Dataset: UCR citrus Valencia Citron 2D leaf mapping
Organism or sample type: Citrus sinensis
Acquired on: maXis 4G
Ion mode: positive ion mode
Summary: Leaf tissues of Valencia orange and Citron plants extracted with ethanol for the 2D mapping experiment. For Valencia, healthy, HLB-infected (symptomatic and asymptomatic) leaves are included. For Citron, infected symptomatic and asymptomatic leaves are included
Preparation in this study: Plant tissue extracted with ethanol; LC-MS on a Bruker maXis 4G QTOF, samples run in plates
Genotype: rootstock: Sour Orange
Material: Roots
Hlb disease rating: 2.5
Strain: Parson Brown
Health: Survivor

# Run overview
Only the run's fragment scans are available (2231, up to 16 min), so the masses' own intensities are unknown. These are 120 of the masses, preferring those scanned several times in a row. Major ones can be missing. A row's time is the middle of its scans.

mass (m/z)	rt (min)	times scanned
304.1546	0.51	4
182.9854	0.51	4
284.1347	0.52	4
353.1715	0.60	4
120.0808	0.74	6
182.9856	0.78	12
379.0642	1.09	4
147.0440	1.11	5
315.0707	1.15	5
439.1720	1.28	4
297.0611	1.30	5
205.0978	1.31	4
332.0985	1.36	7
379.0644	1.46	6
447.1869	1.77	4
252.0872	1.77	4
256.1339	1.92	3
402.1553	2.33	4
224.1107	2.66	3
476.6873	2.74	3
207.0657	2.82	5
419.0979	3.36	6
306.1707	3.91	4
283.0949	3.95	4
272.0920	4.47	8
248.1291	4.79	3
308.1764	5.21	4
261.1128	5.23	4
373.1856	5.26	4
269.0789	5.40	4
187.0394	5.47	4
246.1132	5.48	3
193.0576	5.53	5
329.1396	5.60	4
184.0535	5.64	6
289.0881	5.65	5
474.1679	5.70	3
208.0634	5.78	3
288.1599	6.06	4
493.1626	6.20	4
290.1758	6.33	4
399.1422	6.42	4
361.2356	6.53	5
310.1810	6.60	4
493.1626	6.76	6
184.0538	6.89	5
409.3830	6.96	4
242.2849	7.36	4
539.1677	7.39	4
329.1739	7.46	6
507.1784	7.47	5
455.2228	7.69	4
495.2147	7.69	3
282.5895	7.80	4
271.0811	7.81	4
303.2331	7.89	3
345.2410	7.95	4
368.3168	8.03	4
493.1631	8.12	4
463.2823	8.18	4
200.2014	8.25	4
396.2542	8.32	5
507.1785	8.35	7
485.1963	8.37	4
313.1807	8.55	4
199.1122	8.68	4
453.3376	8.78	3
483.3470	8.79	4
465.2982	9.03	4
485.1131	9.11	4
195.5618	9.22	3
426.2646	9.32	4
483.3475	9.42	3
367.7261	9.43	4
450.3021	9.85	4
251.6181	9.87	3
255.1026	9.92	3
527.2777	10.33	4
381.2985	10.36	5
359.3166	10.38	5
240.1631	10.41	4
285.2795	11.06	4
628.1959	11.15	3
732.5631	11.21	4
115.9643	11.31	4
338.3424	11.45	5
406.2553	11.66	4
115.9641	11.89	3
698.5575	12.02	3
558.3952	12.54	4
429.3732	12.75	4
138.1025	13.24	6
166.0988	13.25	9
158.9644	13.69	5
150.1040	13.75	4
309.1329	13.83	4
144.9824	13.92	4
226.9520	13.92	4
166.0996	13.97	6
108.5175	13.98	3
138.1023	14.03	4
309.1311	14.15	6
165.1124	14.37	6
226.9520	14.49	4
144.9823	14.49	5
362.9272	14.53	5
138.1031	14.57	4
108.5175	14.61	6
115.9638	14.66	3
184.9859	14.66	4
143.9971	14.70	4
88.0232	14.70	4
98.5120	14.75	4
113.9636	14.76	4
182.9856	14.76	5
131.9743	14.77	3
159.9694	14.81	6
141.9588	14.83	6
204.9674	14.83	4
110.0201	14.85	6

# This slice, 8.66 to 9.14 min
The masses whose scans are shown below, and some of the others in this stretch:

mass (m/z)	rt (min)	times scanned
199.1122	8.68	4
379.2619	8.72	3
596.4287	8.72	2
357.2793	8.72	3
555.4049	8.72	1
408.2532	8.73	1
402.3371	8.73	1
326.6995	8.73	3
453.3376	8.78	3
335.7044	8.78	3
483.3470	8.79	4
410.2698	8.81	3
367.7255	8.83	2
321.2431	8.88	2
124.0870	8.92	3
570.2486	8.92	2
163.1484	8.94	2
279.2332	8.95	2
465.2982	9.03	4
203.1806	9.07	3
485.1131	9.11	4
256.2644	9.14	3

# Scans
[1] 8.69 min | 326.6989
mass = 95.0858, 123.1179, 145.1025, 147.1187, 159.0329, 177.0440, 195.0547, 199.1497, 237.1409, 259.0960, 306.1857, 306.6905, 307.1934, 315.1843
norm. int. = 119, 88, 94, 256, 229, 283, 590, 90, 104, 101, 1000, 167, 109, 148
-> Small ions: 123.1179 C9H15+, 95.0858 C7H11+. No confident formula. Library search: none.

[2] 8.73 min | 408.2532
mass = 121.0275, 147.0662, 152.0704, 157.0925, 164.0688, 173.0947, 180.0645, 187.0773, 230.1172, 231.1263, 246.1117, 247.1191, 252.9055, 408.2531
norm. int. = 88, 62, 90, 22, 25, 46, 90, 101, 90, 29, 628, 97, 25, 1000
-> Ion formula probably C26H34NO3+. Confidence 0.51.
Peak assignments:
- 121.0275: C7H5O2+
- 152.0704: C8H10NO2+
- 180.0645: C9H10NO3+
- 187.0773: C12H11O2+
- 230.1172: C14H16NO2+ (loss of C12H18O)
- 246.1117: C14H16NO3+ (loss of C12H18)
- 408.2531: C26H34NO3+ (precursor)

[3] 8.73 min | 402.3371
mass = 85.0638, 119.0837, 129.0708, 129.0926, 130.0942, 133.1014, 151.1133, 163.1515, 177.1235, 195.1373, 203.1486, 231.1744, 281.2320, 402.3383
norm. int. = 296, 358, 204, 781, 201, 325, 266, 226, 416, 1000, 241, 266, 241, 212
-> Small ions: 151.1133 C10H15O+, 129.0926 C7H13O2+, 129.0708 C10H9+. No confident formula. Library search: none.

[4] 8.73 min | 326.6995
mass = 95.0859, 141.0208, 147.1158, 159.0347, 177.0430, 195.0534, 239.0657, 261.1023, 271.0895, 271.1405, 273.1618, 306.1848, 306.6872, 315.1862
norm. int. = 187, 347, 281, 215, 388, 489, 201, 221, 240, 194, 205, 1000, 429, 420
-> Small ions: 95.0859 C7H11+. No confident formula. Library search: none.

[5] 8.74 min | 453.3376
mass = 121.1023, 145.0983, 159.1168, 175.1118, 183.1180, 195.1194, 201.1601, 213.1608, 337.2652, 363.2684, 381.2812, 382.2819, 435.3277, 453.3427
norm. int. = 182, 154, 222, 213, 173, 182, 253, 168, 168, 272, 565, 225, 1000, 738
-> Precursor loses H2O to 435.3277. Small ions: 121.1023 C9H13+. No confident formula. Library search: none.

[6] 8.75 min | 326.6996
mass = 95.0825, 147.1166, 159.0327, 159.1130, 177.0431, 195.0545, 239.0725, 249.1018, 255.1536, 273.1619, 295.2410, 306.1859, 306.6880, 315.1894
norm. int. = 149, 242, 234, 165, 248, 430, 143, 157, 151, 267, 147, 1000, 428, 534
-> No confident formula. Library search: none.

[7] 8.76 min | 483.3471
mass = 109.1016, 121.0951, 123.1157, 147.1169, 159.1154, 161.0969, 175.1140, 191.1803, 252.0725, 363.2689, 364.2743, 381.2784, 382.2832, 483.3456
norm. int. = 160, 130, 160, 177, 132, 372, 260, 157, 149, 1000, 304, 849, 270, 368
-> Ion formula probably C31H47O4+. Confidence 0.74.
Peak assignments:
- 109.1016: C8H13+
- 147.1169: C11H15+
- 161.0969: C11H13O+
- 191.1803: C14H23+
- 363.2689: C26H35O+ (loss of C5H12O3)
- 381.2784: C26H37O2+ (loss of C5H10O2)
- 483.3456: C31H47O4+ (precursor)

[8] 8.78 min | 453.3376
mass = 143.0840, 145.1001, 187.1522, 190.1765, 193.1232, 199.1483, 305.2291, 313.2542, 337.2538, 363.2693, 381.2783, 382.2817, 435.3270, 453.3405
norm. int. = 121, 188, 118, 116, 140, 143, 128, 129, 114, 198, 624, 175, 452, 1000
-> Ion formula probably C30H45O3+. Confidence 0.89.
Peak assignments:
- 193.1232: C12H17O2+
- 199.1483: C15H19+
- 305.2291: C23H29+ (loss of C7H16O3)
- 313.2542: C22H33O+ (loss of C8H12O2)
- 337.2538: C24H33O+ (loss of C6H12O2)
- 363.2693: C26H35O+ (loss of C4H10O2)
- 381.2783: C26H37O2+ (loss of C4H8O)
- 435.3270: C30H43O2+ (loss of H2O)
- 453.3405: C30H45O3+ (precursor)

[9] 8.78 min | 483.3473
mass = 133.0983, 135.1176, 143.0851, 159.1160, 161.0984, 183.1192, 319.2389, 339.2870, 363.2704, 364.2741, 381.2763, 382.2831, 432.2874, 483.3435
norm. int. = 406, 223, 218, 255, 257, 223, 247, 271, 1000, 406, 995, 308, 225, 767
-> Small ions: 135.1176 C10H15+. No confident formula. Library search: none.

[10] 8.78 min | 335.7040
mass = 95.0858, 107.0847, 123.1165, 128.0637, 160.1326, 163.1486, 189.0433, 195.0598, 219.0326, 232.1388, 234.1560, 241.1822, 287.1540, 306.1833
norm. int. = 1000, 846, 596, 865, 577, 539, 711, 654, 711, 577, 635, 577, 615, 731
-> Small ions: 95.0858 C7H11+. No confident formula. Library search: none.

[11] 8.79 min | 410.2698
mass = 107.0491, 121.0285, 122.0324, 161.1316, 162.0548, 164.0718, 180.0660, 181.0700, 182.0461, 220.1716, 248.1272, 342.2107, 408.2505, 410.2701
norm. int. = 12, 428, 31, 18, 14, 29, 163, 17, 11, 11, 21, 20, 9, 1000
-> Ion formula probably C26H36NO3+. Confidence 0.81.
Peak assignments:
- 121.0285: C7H5O2+
- 161.1316: C12H17+
- 164.0718: C9H10NO2+
- 180.0660: C9H10NO3+
- 248.1272: C14H18NO3+ (loss of C12H18)
- 342.2107: C21H28NO3+ (loss of C5H8)
- 410.2701: C26H36NO3+ (precursor)

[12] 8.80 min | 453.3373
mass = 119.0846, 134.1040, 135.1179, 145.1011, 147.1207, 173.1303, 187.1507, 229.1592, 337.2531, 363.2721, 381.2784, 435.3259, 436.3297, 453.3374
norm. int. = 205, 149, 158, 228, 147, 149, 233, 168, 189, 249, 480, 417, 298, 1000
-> Ion formula probably C30H45O3+. Confidence 0.89.
Peak assignments:
- 119.0846: C9H11+
- 135.1179: C10H15+
- 145.1011: C11H13+
- 229.1592: C16H21O+
- 337.2531: C24H33O+ (loss of C6H12O2)
- 363.2721: C26H35O+ (loss of C4H10O2)
- 381.2784: C26H37O2+ (loss of C4H8O)
- 435.3259: C30H43O2+ (loss of H2O)
- 453.3374: C30H45O3+ (precursor)

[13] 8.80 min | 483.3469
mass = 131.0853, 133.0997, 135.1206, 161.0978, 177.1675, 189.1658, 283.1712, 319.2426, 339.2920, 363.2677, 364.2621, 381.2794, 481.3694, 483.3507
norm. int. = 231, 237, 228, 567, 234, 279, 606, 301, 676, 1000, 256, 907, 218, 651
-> Ion formula probably C31H47O4+. Confidence 0.82.
Peak assignments:
- 131.0853: C10H11+
- 161.0978: C11H13O+
- 189.1658: C14H21+
- 283.1712: C19H23O2+
- 319.2426: C24H31+ (loss of C7H16O4)
- 339.2920: C21H39O3+ (loss of C10H8O)
- 363.2677: C26H35O+ (loss of C5H12O3)
- 381.2794: C26H37O2+ (loss of C5H10O2)
- 483.3507: C31H47O4+ (precursor)
Chance of each structure for C31H46O4 [M+H]+:
- COC(=O)C1(C)C=C2C3=CC(=O)C4C5(C)CCC(O)C(C)(C)C5CCC4(C)C3(C)CCC2(C)CC1 (0.15)
- not listed (0.85)

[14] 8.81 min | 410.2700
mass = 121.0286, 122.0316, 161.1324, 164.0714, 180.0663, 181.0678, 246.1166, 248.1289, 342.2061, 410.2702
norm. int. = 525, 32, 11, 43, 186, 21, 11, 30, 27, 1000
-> Ion formula probably C26H36NO3+. Confidence 0.81.
Peak assignments:
- 121.0286: C7H5O2+
- 164.0714: C9H10NO2+
- 180.0663: C9H10NO3+
- 248.1289: C14H18NO3+ (loss of C12H18)
- 342.2061: C21H28NO3+ (loss of C5H8)
- 410.2702: C26H36NO3+ (precursor)

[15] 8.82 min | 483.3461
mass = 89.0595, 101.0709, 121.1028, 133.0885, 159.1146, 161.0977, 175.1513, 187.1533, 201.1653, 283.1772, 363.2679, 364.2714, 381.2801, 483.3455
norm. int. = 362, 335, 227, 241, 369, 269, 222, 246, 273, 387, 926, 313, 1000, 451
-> Composition C31H47O4+; not identified further. This scan alone may not settle the call. Confidence 0.97.
Peak assignments:
- 121.1028: C9H13+
- 161.0977: C11H13O+
- 201.1653: C15H21+
- 363.2679: C26H35O+ (loss of C5H12O3)
- 381.2801: C26H37O2+ (loss of C5H10O2)
- 483.3455: C31H47O4+ (precursor)

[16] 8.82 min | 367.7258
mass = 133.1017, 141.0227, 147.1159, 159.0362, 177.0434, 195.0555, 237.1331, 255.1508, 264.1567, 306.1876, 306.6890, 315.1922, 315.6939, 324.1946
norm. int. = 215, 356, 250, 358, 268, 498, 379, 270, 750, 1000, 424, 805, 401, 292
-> Small ions: 133.1017 C10H13+. No confident formula. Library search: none.

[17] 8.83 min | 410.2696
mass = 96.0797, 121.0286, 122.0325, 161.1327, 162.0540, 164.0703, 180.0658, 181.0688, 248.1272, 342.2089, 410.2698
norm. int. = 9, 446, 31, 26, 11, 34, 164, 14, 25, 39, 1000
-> Ion formula probably C26H36NO3+. Confidence 0.81.
Peak assignments:
- 121.0286: C7H5O2+
- 161.1327: C12H17+
- 164.0703: C9H10NO2+
- 180.0658: C9H10NO3+
- 248.1272: C14H18NO3+ (loss of C12H18)
- 342.2089: C21H28NO3+ (loss of C5H8)
- 410.2698: C26H36NO3+ (precursor)

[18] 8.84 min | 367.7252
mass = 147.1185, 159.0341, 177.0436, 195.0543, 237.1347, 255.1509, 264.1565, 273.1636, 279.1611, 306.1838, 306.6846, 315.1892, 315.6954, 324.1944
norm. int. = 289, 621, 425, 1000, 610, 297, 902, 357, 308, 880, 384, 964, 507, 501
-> No confident formula. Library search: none.

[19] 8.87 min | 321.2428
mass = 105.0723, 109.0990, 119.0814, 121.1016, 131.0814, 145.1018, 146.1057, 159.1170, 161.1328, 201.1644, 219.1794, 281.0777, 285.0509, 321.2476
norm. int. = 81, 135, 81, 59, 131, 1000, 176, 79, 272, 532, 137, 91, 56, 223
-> Composition C20H33O3+; not identified further. This scan alone may not settle the call. Confidence 0.95.
Peak assignments:
- 121.1016: C9H13+
- 145.1018: C11H13+ (loss of C9H20O3)
- 159.1170: C12H15+ (loss of C8H18O3)
- 161.1328: C12H17+ (loss of C8H16O3)
- 201.1644: C15H21+ (loss of C5H12O3)
Chance of each structure for C20H32O3 [M+H]+:
- CCC(C)C(=O)OC1CC=CC2=CC(O)C(C)C(C(C)(C)C)C21 (0.18)
- CCC(C)C(=O)OC1CC(O)C=C2C=CC(C)C(C(C)(C)C)C21 (0.13)
- not listed (0.69)

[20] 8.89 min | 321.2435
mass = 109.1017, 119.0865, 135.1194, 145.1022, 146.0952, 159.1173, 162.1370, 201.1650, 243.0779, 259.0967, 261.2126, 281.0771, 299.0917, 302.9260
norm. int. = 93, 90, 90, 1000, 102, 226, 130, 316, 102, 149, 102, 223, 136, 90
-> Ion formula probably C20H33O3+. Confidence 0.84.
Peak assignments:
- 109.1017: C8H13+
- 119.0865: C9H11+
- 145.1022: C11H13+ (loss of C9H20O3)
- 159.1173: C12H15+ (loss of C8H18O3)
- 201.1650: C15H21+ (loss of C5H12O3)
Chance of each structure for C20H32O3 [M+H]+:
- CCC(C)C(=O)OC1CC(O)C=C2C=CC(C)C(C(C)(C)C)C21 (0.10)
- CCC(C)C(=O)OC1CC=CC2=CC(O)C(C)C(C(C)(C)C)C21 (0.05)
- not listed (0.85)

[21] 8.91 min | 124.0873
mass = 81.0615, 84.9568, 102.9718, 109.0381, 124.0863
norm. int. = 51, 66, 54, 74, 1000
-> Ion formula probably C6H10N3+. This scan alone may not settle the call.

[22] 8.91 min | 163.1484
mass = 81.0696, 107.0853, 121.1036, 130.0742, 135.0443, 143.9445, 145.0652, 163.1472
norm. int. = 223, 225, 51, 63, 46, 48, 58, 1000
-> Composition C12H19+; not identified further. This scan alone may not settle the call. Confidence 0.91.
Peak assignments:
- 81.0696: C6H9+ (loss of C6H10)
- 107.0853: C8H11+ (loss of C4H8)
- 163.1472: C12H19+ (precursor)

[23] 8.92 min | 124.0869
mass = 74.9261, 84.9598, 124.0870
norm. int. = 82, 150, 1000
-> Ion formula probably C6H10N3+. This scan alone may not settle the call.

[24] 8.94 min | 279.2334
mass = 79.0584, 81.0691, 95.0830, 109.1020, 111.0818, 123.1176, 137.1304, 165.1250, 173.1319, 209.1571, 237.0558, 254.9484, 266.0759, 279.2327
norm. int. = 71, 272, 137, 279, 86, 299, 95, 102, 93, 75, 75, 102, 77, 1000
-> Ion formula probably C18H31O2+.

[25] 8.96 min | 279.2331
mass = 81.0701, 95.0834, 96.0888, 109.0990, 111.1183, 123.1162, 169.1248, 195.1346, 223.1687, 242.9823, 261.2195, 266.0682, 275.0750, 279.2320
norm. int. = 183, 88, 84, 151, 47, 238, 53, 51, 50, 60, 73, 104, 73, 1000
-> Ion formula probably C18H31O2+.

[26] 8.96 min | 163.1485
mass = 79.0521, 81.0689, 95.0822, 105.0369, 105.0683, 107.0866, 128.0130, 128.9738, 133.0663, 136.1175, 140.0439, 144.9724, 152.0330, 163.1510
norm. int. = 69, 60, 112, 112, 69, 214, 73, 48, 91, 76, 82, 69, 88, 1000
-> Precursor loses C4H8 to 107.0866. Small ions: 107.0866 C8H11+. No confident formula. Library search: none.

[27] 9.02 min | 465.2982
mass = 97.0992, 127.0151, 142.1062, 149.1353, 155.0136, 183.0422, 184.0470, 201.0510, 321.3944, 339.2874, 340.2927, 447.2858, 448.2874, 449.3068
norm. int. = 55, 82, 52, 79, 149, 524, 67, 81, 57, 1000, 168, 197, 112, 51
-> C23H46O7P+; most likely C23H45O7P as [M+H]+. No structure assigned. Confidence 0.93. Class: Glycerophospholipids.
Peak assignments:
- 127.0151: C2H8O4P+
- 183.0422: C5H12O5P+
- 339.2874: C21H39O3+ (loss of C2H7O4P)
- 447.2858: C23H44O6P+ (loss of H2O)
Chance of each structure for C23H45O7P [M+H]+:
- CCCCCCCCC=CCCCCCCCC(=O)OCC(O)COP(=O)(O)OCC (0.50)
- CCCCCCCCC=CCCCCCCCC(=O)OCC(O)COP(=O)(OC)OC (0.18)
- not listed (0.32)

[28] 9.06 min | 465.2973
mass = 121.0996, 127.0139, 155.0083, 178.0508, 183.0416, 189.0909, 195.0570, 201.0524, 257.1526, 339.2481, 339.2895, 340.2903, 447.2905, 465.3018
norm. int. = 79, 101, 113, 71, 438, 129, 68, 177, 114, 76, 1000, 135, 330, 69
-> C23H46O7P+; most likely C23H45O7P as [M+H]+. No structure assigned. Confidence 0.81. Class: Glycerophospholipids.
Peak assignments:
- 183.0416: C5H12O5P+
- 189.0909: C12H13O2+
- 201.0524: C5H14O6P+
- 257.1526: C10H26O5P+
- 339.2895: C21H39O3+ (loss of C2H7O4P)
- 447.2905: C23H44O6P+ (loss of H2O)
- 465.3018: C23H46O7P+ (precursor)
Chance of each structure for C23H45O7P [M+H]+:
- CCCCCCCCC=CCCCCCCCC(=O)OCC(O)COP(=O)(O)OCC (0.38)
- CCCCCCCCC=CCCCCCCCC(=O)OCC(O)COP(=O)(OC)OC (0.31)
- not listed (0.31)

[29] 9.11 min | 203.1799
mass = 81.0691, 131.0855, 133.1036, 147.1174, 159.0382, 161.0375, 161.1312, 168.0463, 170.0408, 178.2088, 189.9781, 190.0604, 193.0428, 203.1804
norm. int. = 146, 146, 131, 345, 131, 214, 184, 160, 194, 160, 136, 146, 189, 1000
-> Ion formula probably C15H23+.

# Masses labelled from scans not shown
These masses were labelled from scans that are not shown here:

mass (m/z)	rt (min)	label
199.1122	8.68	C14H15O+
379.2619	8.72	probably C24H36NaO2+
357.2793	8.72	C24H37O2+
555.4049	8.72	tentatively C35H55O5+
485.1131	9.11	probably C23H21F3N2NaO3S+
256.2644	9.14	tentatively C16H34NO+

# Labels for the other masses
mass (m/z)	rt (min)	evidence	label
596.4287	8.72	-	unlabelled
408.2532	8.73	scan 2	tentatively C26H34NO3+
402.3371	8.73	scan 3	unlabelled
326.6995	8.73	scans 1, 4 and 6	unlabelled
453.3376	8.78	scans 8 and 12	tentatively C30H45O3+
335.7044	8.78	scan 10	unlabelled
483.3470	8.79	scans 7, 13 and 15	tentatively C31H47O4+
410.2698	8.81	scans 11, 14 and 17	tentatively C26H36NO3+
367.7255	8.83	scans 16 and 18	unlabelled
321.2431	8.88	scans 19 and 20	probably C20H33O3+
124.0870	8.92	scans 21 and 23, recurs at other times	tentatively C6H10N3+ (perhaps background, or a peak's tail)
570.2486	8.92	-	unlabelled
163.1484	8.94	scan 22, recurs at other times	probably C12H19+ (perhaps background, or a peak's tail)
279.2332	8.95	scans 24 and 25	tentatively C18H31O2+
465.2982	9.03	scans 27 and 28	probably C23H45O7P [M+H]+
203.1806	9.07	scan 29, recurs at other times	tentatively C15H23+ (perhaps background, or a peak's tail)